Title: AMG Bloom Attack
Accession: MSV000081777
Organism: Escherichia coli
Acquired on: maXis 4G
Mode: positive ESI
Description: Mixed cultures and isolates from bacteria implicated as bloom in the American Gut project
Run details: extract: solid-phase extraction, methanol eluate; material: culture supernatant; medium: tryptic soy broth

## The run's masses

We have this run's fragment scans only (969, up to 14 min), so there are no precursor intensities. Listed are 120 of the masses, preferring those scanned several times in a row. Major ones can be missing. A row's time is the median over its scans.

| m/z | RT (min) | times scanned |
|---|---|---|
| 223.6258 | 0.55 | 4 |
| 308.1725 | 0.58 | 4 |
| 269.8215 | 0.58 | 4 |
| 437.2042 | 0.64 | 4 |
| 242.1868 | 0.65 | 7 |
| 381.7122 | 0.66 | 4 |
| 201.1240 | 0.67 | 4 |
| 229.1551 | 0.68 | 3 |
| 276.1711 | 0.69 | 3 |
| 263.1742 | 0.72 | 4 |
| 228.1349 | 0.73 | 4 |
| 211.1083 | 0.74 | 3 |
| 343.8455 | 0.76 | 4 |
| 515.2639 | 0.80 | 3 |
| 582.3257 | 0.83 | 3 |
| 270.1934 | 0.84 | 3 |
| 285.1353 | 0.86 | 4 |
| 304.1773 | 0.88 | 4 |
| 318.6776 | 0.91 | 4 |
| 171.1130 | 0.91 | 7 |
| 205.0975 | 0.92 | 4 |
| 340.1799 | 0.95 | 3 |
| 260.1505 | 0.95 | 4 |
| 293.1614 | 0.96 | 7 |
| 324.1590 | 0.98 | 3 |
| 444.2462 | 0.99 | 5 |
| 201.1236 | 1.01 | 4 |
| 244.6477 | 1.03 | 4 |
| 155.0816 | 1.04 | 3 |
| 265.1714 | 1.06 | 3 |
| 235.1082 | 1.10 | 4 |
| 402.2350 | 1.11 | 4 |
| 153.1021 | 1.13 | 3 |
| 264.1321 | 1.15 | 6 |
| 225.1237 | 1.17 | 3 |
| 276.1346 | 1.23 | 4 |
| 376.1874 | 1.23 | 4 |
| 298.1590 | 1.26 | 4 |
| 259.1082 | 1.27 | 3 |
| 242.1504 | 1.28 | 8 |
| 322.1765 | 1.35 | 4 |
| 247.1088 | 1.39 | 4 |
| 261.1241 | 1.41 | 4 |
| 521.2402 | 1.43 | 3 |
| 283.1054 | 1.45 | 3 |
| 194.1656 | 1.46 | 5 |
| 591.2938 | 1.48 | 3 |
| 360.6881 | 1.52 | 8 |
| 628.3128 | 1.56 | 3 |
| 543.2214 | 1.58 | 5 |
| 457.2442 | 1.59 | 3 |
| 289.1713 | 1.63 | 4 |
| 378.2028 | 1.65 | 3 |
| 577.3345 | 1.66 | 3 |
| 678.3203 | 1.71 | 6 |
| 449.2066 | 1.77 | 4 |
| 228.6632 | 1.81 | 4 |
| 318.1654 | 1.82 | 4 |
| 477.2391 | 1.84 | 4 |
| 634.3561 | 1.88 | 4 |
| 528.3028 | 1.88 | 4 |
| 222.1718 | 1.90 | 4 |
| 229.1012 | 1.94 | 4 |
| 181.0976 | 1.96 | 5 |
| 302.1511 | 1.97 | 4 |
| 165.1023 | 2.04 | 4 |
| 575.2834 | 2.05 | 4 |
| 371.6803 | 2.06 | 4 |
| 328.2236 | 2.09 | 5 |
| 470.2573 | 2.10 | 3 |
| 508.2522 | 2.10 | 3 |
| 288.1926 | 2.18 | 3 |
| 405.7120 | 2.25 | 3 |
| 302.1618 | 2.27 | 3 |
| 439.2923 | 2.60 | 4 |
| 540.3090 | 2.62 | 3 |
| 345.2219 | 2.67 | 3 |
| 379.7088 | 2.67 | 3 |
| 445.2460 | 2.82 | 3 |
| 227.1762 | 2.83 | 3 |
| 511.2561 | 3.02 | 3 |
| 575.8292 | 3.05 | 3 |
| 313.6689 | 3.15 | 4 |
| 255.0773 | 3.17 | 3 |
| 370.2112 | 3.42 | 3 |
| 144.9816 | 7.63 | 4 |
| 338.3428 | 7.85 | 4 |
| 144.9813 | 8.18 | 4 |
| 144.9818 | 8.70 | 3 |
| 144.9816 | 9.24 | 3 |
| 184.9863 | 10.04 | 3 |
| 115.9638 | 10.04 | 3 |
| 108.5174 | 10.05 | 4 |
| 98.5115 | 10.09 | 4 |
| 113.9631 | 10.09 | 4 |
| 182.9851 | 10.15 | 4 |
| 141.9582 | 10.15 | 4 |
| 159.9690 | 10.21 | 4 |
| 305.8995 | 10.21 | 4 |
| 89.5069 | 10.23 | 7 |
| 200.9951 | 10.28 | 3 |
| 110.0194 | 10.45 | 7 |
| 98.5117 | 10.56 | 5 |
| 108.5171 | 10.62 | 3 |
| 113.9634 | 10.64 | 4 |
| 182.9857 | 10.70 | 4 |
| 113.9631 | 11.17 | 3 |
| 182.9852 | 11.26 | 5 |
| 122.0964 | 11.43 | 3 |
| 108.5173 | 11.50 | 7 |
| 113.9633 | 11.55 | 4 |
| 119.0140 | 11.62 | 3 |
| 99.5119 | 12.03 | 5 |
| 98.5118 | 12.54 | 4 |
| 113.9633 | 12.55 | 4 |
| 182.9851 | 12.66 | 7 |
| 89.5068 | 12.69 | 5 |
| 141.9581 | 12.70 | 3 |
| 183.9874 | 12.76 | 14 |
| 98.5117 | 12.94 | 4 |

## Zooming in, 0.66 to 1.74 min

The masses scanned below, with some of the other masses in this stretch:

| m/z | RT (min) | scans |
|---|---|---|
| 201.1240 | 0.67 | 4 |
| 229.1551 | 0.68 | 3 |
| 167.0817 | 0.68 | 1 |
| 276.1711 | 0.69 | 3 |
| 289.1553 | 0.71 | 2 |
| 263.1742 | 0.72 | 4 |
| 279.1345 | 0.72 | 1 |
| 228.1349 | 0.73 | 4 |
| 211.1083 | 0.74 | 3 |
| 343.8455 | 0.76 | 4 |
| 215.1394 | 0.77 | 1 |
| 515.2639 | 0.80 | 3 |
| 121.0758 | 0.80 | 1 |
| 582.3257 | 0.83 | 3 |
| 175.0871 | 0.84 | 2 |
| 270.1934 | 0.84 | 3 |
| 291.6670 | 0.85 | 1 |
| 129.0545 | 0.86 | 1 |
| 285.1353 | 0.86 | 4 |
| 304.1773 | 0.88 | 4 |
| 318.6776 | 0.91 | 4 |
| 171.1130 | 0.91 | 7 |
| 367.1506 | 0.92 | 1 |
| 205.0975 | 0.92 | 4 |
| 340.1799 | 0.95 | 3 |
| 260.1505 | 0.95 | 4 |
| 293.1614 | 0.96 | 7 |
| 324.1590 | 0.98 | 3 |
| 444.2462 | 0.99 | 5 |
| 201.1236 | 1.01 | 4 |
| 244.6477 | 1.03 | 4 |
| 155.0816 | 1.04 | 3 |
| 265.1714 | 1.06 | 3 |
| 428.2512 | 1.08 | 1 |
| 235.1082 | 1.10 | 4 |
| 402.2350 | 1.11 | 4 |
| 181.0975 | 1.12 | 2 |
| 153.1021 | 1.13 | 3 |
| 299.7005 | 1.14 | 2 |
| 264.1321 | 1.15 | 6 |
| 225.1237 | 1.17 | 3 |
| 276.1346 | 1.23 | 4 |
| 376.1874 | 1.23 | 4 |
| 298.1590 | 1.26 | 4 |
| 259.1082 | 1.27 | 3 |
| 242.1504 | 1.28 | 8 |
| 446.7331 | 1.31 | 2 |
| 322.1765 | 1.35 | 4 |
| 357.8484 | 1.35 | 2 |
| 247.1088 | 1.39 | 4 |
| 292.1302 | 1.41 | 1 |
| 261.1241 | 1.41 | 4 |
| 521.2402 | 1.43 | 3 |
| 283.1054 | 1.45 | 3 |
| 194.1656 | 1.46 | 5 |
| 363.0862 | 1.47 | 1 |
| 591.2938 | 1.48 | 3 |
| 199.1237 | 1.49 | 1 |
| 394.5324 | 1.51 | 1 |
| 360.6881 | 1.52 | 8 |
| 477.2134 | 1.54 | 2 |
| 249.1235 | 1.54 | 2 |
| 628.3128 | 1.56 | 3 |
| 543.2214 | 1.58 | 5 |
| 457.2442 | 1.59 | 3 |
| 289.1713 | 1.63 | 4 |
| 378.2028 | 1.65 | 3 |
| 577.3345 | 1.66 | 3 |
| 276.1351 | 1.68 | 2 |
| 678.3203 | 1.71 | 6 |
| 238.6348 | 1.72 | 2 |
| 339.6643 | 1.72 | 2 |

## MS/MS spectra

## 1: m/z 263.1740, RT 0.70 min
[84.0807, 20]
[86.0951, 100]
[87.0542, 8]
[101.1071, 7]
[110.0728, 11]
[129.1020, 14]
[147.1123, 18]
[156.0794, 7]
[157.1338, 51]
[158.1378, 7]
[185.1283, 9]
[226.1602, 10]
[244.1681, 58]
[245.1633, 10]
Fragments with one fitting formula: 101.1071 C5H13N2+, 87.0542 C3H7N2O+, 86.0951 C5H12N+, 84.0807 C5H10N+.

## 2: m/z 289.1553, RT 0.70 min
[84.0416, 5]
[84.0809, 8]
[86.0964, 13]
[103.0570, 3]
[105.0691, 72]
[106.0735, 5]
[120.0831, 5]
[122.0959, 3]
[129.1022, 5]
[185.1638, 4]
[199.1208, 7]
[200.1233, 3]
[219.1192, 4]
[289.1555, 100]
Tentative composition C16H21N2O3+. Estimated probability 0.76.
Assigned peaks:
  m/z 84.0809 C5H10N+
  m/z 86.0964 C5H12N+
  m/z 105.0691 C8H9+
  m/z 122.0959 C8H12N+
  m/z 129.1022 C6H13N2O+
  m/z 199.1208 C13H15N2+ (loss of C3H6O3)
  m/z 289.1555 C16H21N2O3+ (precursor)

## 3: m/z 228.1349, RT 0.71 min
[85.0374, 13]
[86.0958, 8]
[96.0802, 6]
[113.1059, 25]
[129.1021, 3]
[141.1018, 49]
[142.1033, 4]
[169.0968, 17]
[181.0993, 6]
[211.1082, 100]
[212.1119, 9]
C10H18N3O3+; most likely C10H17N3O3 as [M+H]+. No structure assigned. Estimated probability 0.88.
Assigned peaks:
  m/z 86.0958 C5H12N+
  m/z 96.0802 C6H10N+
  m/z 113.1059 C6H13N2+
  m/z 141.1018 C7H13N2O+ (loss of C3H5NO2)
  m/z 169.0968 C8H13N2O2+ (loss of C2H5NO)
  m/z 211.1082 C10H15N2O3+ (loss of NH3)
Ranked candidates for C10H17N3O3 [M+H]+:
  Cordycedipeptide A, CCC(C)C1NC(=O)C(CC(N)=O)NC1=O: 39%
  CC(C)CC1NC(=O)C(CC(N)=O)NC1=O: 20%
  not listed: 41%

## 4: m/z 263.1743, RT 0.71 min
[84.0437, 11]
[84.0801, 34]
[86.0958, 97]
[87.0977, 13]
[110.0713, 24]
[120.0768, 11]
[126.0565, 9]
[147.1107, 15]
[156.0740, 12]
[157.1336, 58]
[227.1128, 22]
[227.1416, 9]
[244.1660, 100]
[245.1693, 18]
Fragments with one fitting formula: 86.0958 C5H12N+, 84.0801 C5H10N+.

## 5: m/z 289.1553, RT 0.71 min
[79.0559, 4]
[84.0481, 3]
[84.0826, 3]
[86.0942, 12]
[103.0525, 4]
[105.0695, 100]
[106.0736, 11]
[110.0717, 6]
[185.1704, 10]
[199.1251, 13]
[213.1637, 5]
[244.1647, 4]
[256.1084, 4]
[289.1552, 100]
Tentative composition C16H21N2O3+. This scan alone may not settle the call. Estimated probability 0.74.
Assigned peaks:
  m/z 103.0525 C8H7+
  m/z 105.0695 C8H9+
  m/z 289.1552 C16H21N2O3+ (precursor)

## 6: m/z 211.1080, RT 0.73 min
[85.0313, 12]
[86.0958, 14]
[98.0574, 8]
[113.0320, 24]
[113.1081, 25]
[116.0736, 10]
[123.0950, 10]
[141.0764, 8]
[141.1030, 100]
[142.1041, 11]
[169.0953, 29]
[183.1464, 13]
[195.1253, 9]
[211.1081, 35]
Comes out with scan 3, and the two masses fit one molecule, C10H17N3O3, as [M+H]+ there and [M+H-NH3]+ here. That would make the ion C10H15N2O3+.
Assigned peaks:
  m/z 86.0958 C5H12N+
  m/z 113.1081 C6H13N2+ (loss of C4H2O3)
  m/z 141.1030 C7H13N2O+ (loss of C3H2O2)
  m/z 169.0953 C8H13N2O2+ (loss of C2H2O)
  m/z 211.1081 C10H15N2O3+ (precursor)

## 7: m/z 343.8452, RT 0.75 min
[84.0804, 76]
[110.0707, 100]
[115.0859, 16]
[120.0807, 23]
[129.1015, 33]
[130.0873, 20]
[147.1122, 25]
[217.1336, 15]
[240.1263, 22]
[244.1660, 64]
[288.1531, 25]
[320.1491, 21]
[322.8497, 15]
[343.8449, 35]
Fragments with one fitting formula: 130.0873 C6H12NO2+, 120.0807 C8H10N+, 115.0859 C5H11N2O+, 84.0804 C5H10N+.

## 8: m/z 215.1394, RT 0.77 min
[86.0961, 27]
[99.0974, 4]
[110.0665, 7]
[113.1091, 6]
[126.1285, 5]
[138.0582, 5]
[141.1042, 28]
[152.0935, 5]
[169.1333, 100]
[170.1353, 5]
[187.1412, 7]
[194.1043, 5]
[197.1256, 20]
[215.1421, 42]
C10H19N2O3+; most likely C10H18N2O3 as [M+H]+. No structure assigned. This scan alone may not settle the call. Estimated probability 0.76.
Assigned peaks:
  m/z 86.0961 C5H12N+
  m/z 126.1285 C8H16N+ (loss of C2H3NO3)
  m/z 169.1333 C9H17N2O+ (loss of CH2O2)

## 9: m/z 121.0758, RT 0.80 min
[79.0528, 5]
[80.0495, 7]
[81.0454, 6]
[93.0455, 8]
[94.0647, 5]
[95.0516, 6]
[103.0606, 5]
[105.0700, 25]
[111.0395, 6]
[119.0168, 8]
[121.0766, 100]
Tentative composition C7H9N2+.

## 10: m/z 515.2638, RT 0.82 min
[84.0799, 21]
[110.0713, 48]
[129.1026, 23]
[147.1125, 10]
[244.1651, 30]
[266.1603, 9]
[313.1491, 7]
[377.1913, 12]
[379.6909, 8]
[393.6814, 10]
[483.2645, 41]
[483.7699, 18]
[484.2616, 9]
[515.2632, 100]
Fragments with one fitting formula: 84.0799 C5H10N+.

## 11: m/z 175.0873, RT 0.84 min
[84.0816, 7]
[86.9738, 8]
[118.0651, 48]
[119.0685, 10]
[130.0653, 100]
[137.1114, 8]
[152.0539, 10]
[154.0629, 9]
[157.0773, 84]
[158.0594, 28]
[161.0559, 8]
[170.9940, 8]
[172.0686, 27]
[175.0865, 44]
C10H11N2O+; most likely C10H10N2O as [M+H]+. No structure assigned. This scan alone may not settle the call. Estimated probability 0.92.
Assigned peaks:
  m/z 118.0651 C8H8N+ (loss of C2H3NO)
  m/z 130.0653 C9H8N+ (loss of CH3NO)
  m/z 158.0594 C10H8NO+ (loss of NH3)
  m/z 175.0865 C10H11N2O+ (precursor)
Ranked candidates for C10H10N2O [M+H]+:
  2-amino-1-(1H-indol-3-yl)ethanone, NCC(=O)c1c[nH]c2ccccc12: 31%
  not listed: 69%

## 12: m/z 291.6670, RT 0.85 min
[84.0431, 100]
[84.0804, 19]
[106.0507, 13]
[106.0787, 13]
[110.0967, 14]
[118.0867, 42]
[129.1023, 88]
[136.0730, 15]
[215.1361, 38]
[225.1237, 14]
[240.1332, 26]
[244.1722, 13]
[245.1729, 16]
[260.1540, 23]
Fragments with one fitting formula: 84.0804 C5H10N+.

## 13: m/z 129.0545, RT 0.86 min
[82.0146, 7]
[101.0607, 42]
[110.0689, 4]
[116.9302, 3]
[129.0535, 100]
C6H9O3+; most likely C6H8O3 as [M+H]+. No structure assigned. Estimated probability 0.84.
Assigned peaks:
  m/z 101.0607 C5H9O2+ (loss of CO)
  m/z 129.0535 C6H9O3+ (precursor)
Ranked candidates for C6H8O3 [M+H]+:
  4,4-dimethyl-5-methylidenedioxolan-3-one, C=C1OOC(=O)C1(C)C: 28%
  Furaneol, CC1=C(O)C(=O)C(C)O1: 11%
  3,4-dihydro-2H-pyran-6-yl formate, O=COC1=CCCCO1: 3%
  not listed: 58%

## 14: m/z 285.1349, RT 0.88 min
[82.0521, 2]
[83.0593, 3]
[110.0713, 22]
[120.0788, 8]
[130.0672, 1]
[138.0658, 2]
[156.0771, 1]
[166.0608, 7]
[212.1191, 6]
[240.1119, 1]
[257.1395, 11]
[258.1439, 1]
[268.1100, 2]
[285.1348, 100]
Likely CYCLO(-HIS-PHE), O=C1NC(Cc2cnc[nH]2)C(=O)NC1Cc1ccccc1 or a close isomer (C15H16N4O2, [M+H]+). Estimated probability 0.71.
Assigned peaks:
  m/z 83.0593 C4H7N2+
  m/z 110.0713 C5H8N3+
  m/z 120.0788 C8H10N+
  m/z 138.0658 C6H8N3O+
  m/z 156.0771 C6H10N3O2+
  m/z 166.0608 C7H8N3O2+
  m/z 240.1119 C14H14N3O+ (loss of CH3NO)
  m/z 257.1395 C14H17N4O+ (loss of CO)
  m/z 268.1100 C15H14N3O2+ (loss of NH3)
  m/z 285.1348 C15H17N4O2+ (precursor)

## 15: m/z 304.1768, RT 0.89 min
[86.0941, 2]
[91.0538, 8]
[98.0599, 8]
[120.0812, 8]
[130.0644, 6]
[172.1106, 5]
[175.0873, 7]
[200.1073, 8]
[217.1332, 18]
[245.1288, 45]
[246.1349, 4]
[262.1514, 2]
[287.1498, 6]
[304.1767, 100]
Likely N=C(N)NCCCC1NC(=O)C(Cc2ccccc2)NC1=O or a close isomer (C15H21N5O2, [M+H]+). Estimated probability 0.73.
Assigned peaks:
  m/z 91.0538 C7H7+
  m/z 98.0599 C5H8NO+
  m/z 120.0812 C8H10N+
  m/z 130.0644 C9H8N+
  m/z 172.1106 C12H14N+
  m/z 175.0873 C10H11N2O+
  m/z 200.1073 C13H14NO+
  m/z 217.1332 C13H17N2O+ (loss of C2H5N3O)
  m/z 245.1288 C14H17N2O2+ (loss of CH5N3)
  m/z 287.1498 C15H19N4O2+ (loss of NH3)
  m/z 304.1767 C15H22N5O2+ (precursor)

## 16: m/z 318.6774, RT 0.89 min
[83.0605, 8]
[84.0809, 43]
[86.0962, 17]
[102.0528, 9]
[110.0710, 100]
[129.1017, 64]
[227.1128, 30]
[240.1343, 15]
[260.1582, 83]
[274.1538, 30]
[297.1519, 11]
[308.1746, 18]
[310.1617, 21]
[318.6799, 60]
Fragments with one fitting formula: 86.0962 C5H12N+, 84.0809 C5H10N+, 83.0605 C4H7N2+.

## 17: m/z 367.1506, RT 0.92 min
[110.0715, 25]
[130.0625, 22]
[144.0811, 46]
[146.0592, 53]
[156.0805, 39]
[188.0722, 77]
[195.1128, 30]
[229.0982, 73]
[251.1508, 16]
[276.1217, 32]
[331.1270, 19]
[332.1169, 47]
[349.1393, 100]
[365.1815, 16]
Likely 1-beta-D-Glucopyranosyl-L-tryptophan, NC(Cc1cn(C2OC(CO)C(O)C(O)C2O)c2ccccc12)C(=O)O or a close isomer (C17H22N2O7, [M+H]+). Estimated probability 0.82.
Assigned peaks:
  m/z 144.0811 C10H10N+
  m/z 146.0592 C9H8NO+
  m/z 156.0805 C11H10N+
  m/z 195.1128 C10H15N2O2+
  m/z 229.0982 C13H13N2O2+
  m/z 276.1217 C15H18NO4+ (loss of C2H5NO3)
  m/z 331.1270 C17H19N2O5+ (loss of 2 H2O)
  m/z 349.1393 C17H21N2O6+ (loss of H2O)

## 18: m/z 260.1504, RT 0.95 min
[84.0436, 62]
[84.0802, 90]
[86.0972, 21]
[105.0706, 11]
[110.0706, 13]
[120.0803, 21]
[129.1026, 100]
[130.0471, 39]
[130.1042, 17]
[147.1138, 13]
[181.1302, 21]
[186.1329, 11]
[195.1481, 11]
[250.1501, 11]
Tentative composition C12H22NO5+. The call may need more than this one scan.

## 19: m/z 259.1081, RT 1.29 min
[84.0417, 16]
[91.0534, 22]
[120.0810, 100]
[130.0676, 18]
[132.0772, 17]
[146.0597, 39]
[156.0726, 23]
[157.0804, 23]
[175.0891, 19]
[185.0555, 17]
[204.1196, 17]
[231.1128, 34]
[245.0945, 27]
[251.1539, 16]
Tentative composition C14H15N2O3+. Estimated probability 0.58.
Assigned peaks:
  m/z 91.0534 C7H7+
  m/z 120.0810 C8H10N+
  m/z 146.0597 C9H8NO+
  m/z 231.1128 C13H15N2O2+ (loss of CO)

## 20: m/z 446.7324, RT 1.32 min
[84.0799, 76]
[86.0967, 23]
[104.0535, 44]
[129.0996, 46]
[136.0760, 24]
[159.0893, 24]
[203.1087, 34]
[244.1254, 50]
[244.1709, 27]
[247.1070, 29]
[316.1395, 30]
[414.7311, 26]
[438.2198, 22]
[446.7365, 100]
Fragments with one fitting formula: 86.0967 C5H12N+, 84.0799 C5H10N+.

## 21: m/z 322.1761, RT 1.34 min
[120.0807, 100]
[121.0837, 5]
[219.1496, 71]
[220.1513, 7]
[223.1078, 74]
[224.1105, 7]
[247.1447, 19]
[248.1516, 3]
Likely Val-Phe-Gly, CC(C)C(N)C(=O)NC(Cc1ccccc1)C(=O)NCC(=O)O or a close isomer (C16H23N3O4, [M+H]+). Estimated probability 0.79.
Assigned peaks:
  m/z 120.0807 C8H10N+
  m/z 219.1496 C13H19N2O+
  m/z 223.1078 C11H15N2O3+ (loss of C5H9NO)
  m/z 247.1447 C14H19N2O2+ (loss of C2H5NO2)

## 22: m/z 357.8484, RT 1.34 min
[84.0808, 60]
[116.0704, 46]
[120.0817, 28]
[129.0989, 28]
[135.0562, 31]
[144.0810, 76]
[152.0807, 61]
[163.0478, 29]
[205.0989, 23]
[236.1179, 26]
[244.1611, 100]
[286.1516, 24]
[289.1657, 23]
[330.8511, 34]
Fragments with one fitting formula: 144.0810 C10H10N+, 116.0704 C5H10NO2+, 84.0808 C5H10N+.

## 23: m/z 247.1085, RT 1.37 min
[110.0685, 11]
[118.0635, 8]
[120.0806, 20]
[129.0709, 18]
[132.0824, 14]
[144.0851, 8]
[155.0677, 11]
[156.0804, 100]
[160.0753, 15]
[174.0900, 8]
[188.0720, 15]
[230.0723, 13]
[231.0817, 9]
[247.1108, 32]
Tentative composition C13H15N2O3+. Estimated probability 0.82.
Assigned peaks:
  m/z 118.0635 C8H8N+
  m/z 120.0806 C8H10N+
  m/z 129.0709 C10H9+
  m/z 156.0804 C11H10N+ (loss of C2H5NO3)
  m/z 160.0753 C10H10NO+ (loss of C3H5NO2)
  m/z 174.0900 C11H12NO+ (loss of C2H3NO2)
  m/z 188.0720 C11H10NO2+ (loss of C2H5NO)
Ranked candidates for C13H14N2O3 [M+H]+:
  O=C(O)C1Cc2c([nH]c3ccccc23)C(CO)N1: 20%
  not listed: 80%

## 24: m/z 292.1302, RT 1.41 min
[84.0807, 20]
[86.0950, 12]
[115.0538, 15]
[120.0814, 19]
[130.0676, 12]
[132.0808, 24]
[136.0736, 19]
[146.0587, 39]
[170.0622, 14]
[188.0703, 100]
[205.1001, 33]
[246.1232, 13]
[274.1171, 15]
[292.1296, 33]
Likely NC(CO)C(=O)NC(Cc1c[nH]c2ccccc12)C(=O)O or a close isomer (C14H17N3O4, [M+H]+). Estimated probability 0.71. Likely class: Carboxylic acids and derivatives.
Assigned peaks:
  m/z 84.0807 C5H10N+
  m/z 86.0950 C5H12N+
  m/z 115.0538 C9H7+
  m/z 120.0814 C8H10N+
  m/z 132.0808 C9H10N+
  m/z 146.0587 C9H8NO+
  m/z 188.0703 C11H10NO2+
  m/z 246.1232 C13H16N3O2+ (loss of CH2O2)
  m/z 274.1171 C14H16N3O3+ (loss of H2O)
  m/z 292.1296 C14H18N3O4+ (precursor)

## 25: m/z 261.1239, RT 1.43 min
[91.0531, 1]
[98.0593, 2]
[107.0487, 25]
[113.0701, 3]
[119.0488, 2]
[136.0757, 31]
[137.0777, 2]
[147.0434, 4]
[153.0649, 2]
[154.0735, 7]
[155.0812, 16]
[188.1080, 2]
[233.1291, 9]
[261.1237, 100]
Level 2: cyclo(tyrosyl-prolyl) | C14H16N2O3 | [M+H]+ | O=C1C(Cc2ccc(O)cc2)N=C(O)C2CCCN12.
Assigned peaks:
  m/z 91.0531 C7H7+ benzyl/tropylium
  m/z 98.0593 C5H8NO+
  m/z 107.0487 C7H7O+ hydroxybenzyl
  m/z 113.0701 C5H9N2O+
  m/z 119.0488 C8H7O+
  m/z 136.0757 C8H10NO+ tyrosine immonium
  m/z 147.0434 C9H7O2+
  m/z 153.0649 C7H9N2O2+ from *C1N=C(O)C2CCCN2C1=O
  m/z 155.0812 C7H11N2O2+ from *C1N=C(O)C2CCCN2C1=O
  m/z 188.1080 C12H14NO+ (loss of C2H3NO2)
  m/z 233.1291 C13H17N2O2+ (loss of CO)
  m/z 261.1237 C14H17N2O3+ (precursor)

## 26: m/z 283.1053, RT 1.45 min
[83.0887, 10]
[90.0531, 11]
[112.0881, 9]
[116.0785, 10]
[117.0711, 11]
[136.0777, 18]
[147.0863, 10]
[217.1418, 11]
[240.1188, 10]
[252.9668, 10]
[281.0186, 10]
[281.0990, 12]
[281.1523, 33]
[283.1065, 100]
Comes out with scan 25, and the two masses fit one molecule, C14H16N2O3, as [M+H]+ there and [M+Na]+ here. That would make the ion C14H16N2NaO3+.

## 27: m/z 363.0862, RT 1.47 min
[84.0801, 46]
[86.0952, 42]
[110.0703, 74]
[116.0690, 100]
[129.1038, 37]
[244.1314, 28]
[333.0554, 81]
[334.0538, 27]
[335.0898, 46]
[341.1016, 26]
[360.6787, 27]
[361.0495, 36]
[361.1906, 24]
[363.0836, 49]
Precursor loses CO to 335.0898. Fragments with one fitting formula: 116.0690 C5H10NO2+, 86.0952 C5H12N+, 84.0801 C5H10N+.

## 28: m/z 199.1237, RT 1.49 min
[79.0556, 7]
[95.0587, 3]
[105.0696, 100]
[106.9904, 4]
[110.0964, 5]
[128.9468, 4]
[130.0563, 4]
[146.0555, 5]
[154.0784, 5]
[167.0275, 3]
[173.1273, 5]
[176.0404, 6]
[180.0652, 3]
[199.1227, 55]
The ion is C13H15N2+. This scan alone may not settle the call. Estimated probability 0.98.
Assigned peaks:
  m/z 79.0556 C6H7+
  m/z 105.0696 C8H9+ (loss of C5H6N2)
  m/z 110.0964 C7H12N+ (loss of C6H3N)
  m/z 199.1227 C13H15N2+ (precursor)
Ranked candidates:
  1-[(3-methylphenyl)methyl]pyridin-1-ium-2-amine, Cc1cccc(C[n+]2ccccc2N)c1 as [M]+: 43%
  1-[(3-methylphenyl)methyl]pyridin-4-imine, Cc1cccc(Cn2ccc(=N)cc2)c1 as [M+H]+: 14%
  not listed: 43%

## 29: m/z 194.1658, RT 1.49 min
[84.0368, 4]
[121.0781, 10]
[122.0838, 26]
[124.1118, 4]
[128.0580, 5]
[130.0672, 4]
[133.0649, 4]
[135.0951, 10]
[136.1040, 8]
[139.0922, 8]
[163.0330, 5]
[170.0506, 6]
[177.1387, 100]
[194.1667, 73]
C11H20N3+; most likely C11H19N3 as [M+H]+. No structure assigned. This scan alone may not settle the call. Estimated probability 0.87.
Assigned peaks:
  m/z 124.1118 C8H14N+ (loss of C3H6N2)
  m/z 177.1387 C11H17N2+ (loss of NH3)
  m/z 194.1667 C11H20N3+ (precursor)

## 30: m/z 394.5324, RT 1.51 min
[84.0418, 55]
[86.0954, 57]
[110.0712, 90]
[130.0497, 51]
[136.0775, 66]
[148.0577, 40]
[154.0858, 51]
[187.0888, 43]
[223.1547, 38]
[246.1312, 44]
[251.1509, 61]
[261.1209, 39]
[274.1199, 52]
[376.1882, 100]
Fragments with one fitting formula: 86.0954 C5H12N+.

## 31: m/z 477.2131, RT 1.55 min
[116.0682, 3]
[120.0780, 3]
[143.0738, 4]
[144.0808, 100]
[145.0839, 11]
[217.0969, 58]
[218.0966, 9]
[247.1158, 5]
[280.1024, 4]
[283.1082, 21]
Tentative composition C26H29N4O5+. Estimated probability 0.67.
Assigned peaks:
  m/z 144.0808 C10H10N+
  m/z 217.0969 C12H13N2O2+
  m/z 218.0966 C16H12N+

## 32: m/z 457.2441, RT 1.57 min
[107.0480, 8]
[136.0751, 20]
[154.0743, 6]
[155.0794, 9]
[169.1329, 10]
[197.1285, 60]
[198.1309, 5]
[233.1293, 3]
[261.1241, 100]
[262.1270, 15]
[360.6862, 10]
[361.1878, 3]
Tentatively Mabetailiamide, CC(C)C1NC(=O)C2CCCN2C(=O)C(Cc2ccc(O)cc2)NC(=O)C2CCCN2C1=O or a related isomer (C24H32N4O5, [M+H]+). Estimated probability 0.59.
Assigned peaks:
  m/z 107.0480 C7H7O+
  m/z 136.0751 C8H10NO+
  m/z 169.1329 C9H17N2O+
  m/z 197.1285 C10H17N2O2+

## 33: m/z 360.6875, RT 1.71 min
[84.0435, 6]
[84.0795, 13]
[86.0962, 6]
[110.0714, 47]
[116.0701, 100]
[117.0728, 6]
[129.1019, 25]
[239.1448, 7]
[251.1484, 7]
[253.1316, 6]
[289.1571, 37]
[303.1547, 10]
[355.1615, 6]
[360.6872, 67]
Fragments with one fitting formula: 116.0701 C5H10NO2+, 86.0962 C5H12N+, 84.0795 C5H10N+.

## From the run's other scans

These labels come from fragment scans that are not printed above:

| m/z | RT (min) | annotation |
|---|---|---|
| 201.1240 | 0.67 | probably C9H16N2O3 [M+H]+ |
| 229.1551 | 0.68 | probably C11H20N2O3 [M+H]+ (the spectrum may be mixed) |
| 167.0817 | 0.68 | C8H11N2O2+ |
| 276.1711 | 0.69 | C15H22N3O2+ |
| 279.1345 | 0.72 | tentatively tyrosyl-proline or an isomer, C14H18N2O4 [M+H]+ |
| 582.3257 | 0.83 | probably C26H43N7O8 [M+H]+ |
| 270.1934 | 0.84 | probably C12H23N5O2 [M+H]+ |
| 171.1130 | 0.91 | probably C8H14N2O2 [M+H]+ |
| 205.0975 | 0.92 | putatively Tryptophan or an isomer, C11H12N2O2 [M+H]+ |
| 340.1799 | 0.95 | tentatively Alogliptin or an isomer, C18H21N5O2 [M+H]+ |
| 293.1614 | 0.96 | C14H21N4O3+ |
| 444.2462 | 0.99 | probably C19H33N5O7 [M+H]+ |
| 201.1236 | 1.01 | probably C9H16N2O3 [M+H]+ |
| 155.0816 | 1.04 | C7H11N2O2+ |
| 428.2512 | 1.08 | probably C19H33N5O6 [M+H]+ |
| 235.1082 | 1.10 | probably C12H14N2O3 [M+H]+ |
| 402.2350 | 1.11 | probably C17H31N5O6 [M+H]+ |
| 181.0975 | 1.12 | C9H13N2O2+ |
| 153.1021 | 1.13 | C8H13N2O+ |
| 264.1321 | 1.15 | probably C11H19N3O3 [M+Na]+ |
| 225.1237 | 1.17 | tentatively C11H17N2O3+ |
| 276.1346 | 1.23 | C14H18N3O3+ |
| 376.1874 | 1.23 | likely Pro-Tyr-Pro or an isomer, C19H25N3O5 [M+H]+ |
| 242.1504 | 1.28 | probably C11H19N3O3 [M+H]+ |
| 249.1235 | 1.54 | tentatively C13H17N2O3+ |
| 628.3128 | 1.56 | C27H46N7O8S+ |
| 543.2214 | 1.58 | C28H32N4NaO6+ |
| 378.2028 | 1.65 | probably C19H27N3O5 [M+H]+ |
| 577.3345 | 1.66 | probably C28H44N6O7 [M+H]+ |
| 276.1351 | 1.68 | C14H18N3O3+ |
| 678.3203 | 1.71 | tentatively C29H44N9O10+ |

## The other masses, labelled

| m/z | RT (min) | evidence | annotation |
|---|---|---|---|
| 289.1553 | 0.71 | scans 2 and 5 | tentatively C16H21N2O3+ |
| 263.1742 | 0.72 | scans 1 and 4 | unknown |
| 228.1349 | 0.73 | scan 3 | probably C10H17N3O3 [M+H]+ |
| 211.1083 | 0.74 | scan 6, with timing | probably [M+H-NH3]+ of the molecule that gives 228.1349 (C10H17N3O3) |
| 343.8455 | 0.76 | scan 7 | unknown |
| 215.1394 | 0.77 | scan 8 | probably C10H18N2O3 [M+H]+ |
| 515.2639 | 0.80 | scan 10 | unknown |
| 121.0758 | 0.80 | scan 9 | tentatively C7H9N2+ |
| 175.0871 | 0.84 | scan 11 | probably C10H10N2O [M+H]+ |
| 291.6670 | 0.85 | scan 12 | unknown |
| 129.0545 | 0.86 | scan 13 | probably C6H8O3 [M+H]+ |
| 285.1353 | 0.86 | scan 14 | likely CYCLO(-HIS-PHE) or an isomer, C15H16N4O2 [M+H]+ |
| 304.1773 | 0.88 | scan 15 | likely N=C(N)NCCCC1NC(=O)C(Cc2ccccc2)NC1=O or an isomer, C15H21N5O2 [M+H]+ |
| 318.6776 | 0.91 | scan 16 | unknown |
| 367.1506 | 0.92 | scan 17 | likely 1-beta-D-Glucopyranosyl-L-tryptophan or an isomer, C17H22N2O7 [M+H]+ |
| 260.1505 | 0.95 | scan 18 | tentatively C12H22NO5+ |
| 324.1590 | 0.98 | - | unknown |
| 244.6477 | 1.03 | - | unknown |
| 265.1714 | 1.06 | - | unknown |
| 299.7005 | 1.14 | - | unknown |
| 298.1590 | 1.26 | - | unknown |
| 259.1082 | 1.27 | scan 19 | tentatively C14H15N2O3+ |
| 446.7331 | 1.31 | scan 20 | unknown |
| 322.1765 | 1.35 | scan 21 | likely Val-Phe-Gly or an isomer, C16H23N3O4 [M+H]+ |
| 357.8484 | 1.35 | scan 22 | unknown |
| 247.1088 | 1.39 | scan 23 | tentatively C13H15N2O3+ |
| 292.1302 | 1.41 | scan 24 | likely NC(CO)C(=O)NC(Cc1c[nH]c2ccccc12)C(=O)O or an isomer, C14H17N3O4 [M+H]+ |
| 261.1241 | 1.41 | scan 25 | putatively cyclo(tyrosyl-prolyl), C14H16N2O3 [M+H]+ |
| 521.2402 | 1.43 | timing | probably [2M+H]+ of the molecule that gives 261.1241 (putatively cyclo(tyrosyl-prolyl)) |
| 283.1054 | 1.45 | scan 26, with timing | probably [M+Na]+ of the molecule that gives 261.1241 (putatively cyclo(tyrosyl-prolyl)) |
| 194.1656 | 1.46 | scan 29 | probably C11H19N3 [M+H]+ |
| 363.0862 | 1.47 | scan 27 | unknown |
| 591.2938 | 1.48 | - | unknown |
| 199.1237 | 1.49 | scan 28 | probably C13H15N2+ |
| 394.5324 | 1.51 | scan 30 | unknown |
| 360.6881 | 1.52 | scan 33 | unknown |
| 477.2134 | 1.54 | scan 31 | tentatively C26H29N4O5+ |
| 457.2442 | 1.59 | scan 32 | tentatively Mabetailiamide or an isomer, C24H32N4O5 [M+H]+ |
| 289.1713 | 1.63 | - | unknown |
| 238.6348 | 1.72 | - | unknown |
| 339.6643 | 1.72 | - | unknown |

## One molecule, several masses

- At 0.73 min, 2 masses probably come from one molecule, C10H17N3O3: 228.1349 [M+H]+ and 211.1083 [M+H-NH3]+.
- At 1.41 min, 3 masses probably come from one molecule, putatively cyclo(tyrosyl-prolyl) (C14H16N2O3): 261.1241 [M+H]+, 283.1054 [M+Na]+ and 521.2402 [2M+H]+.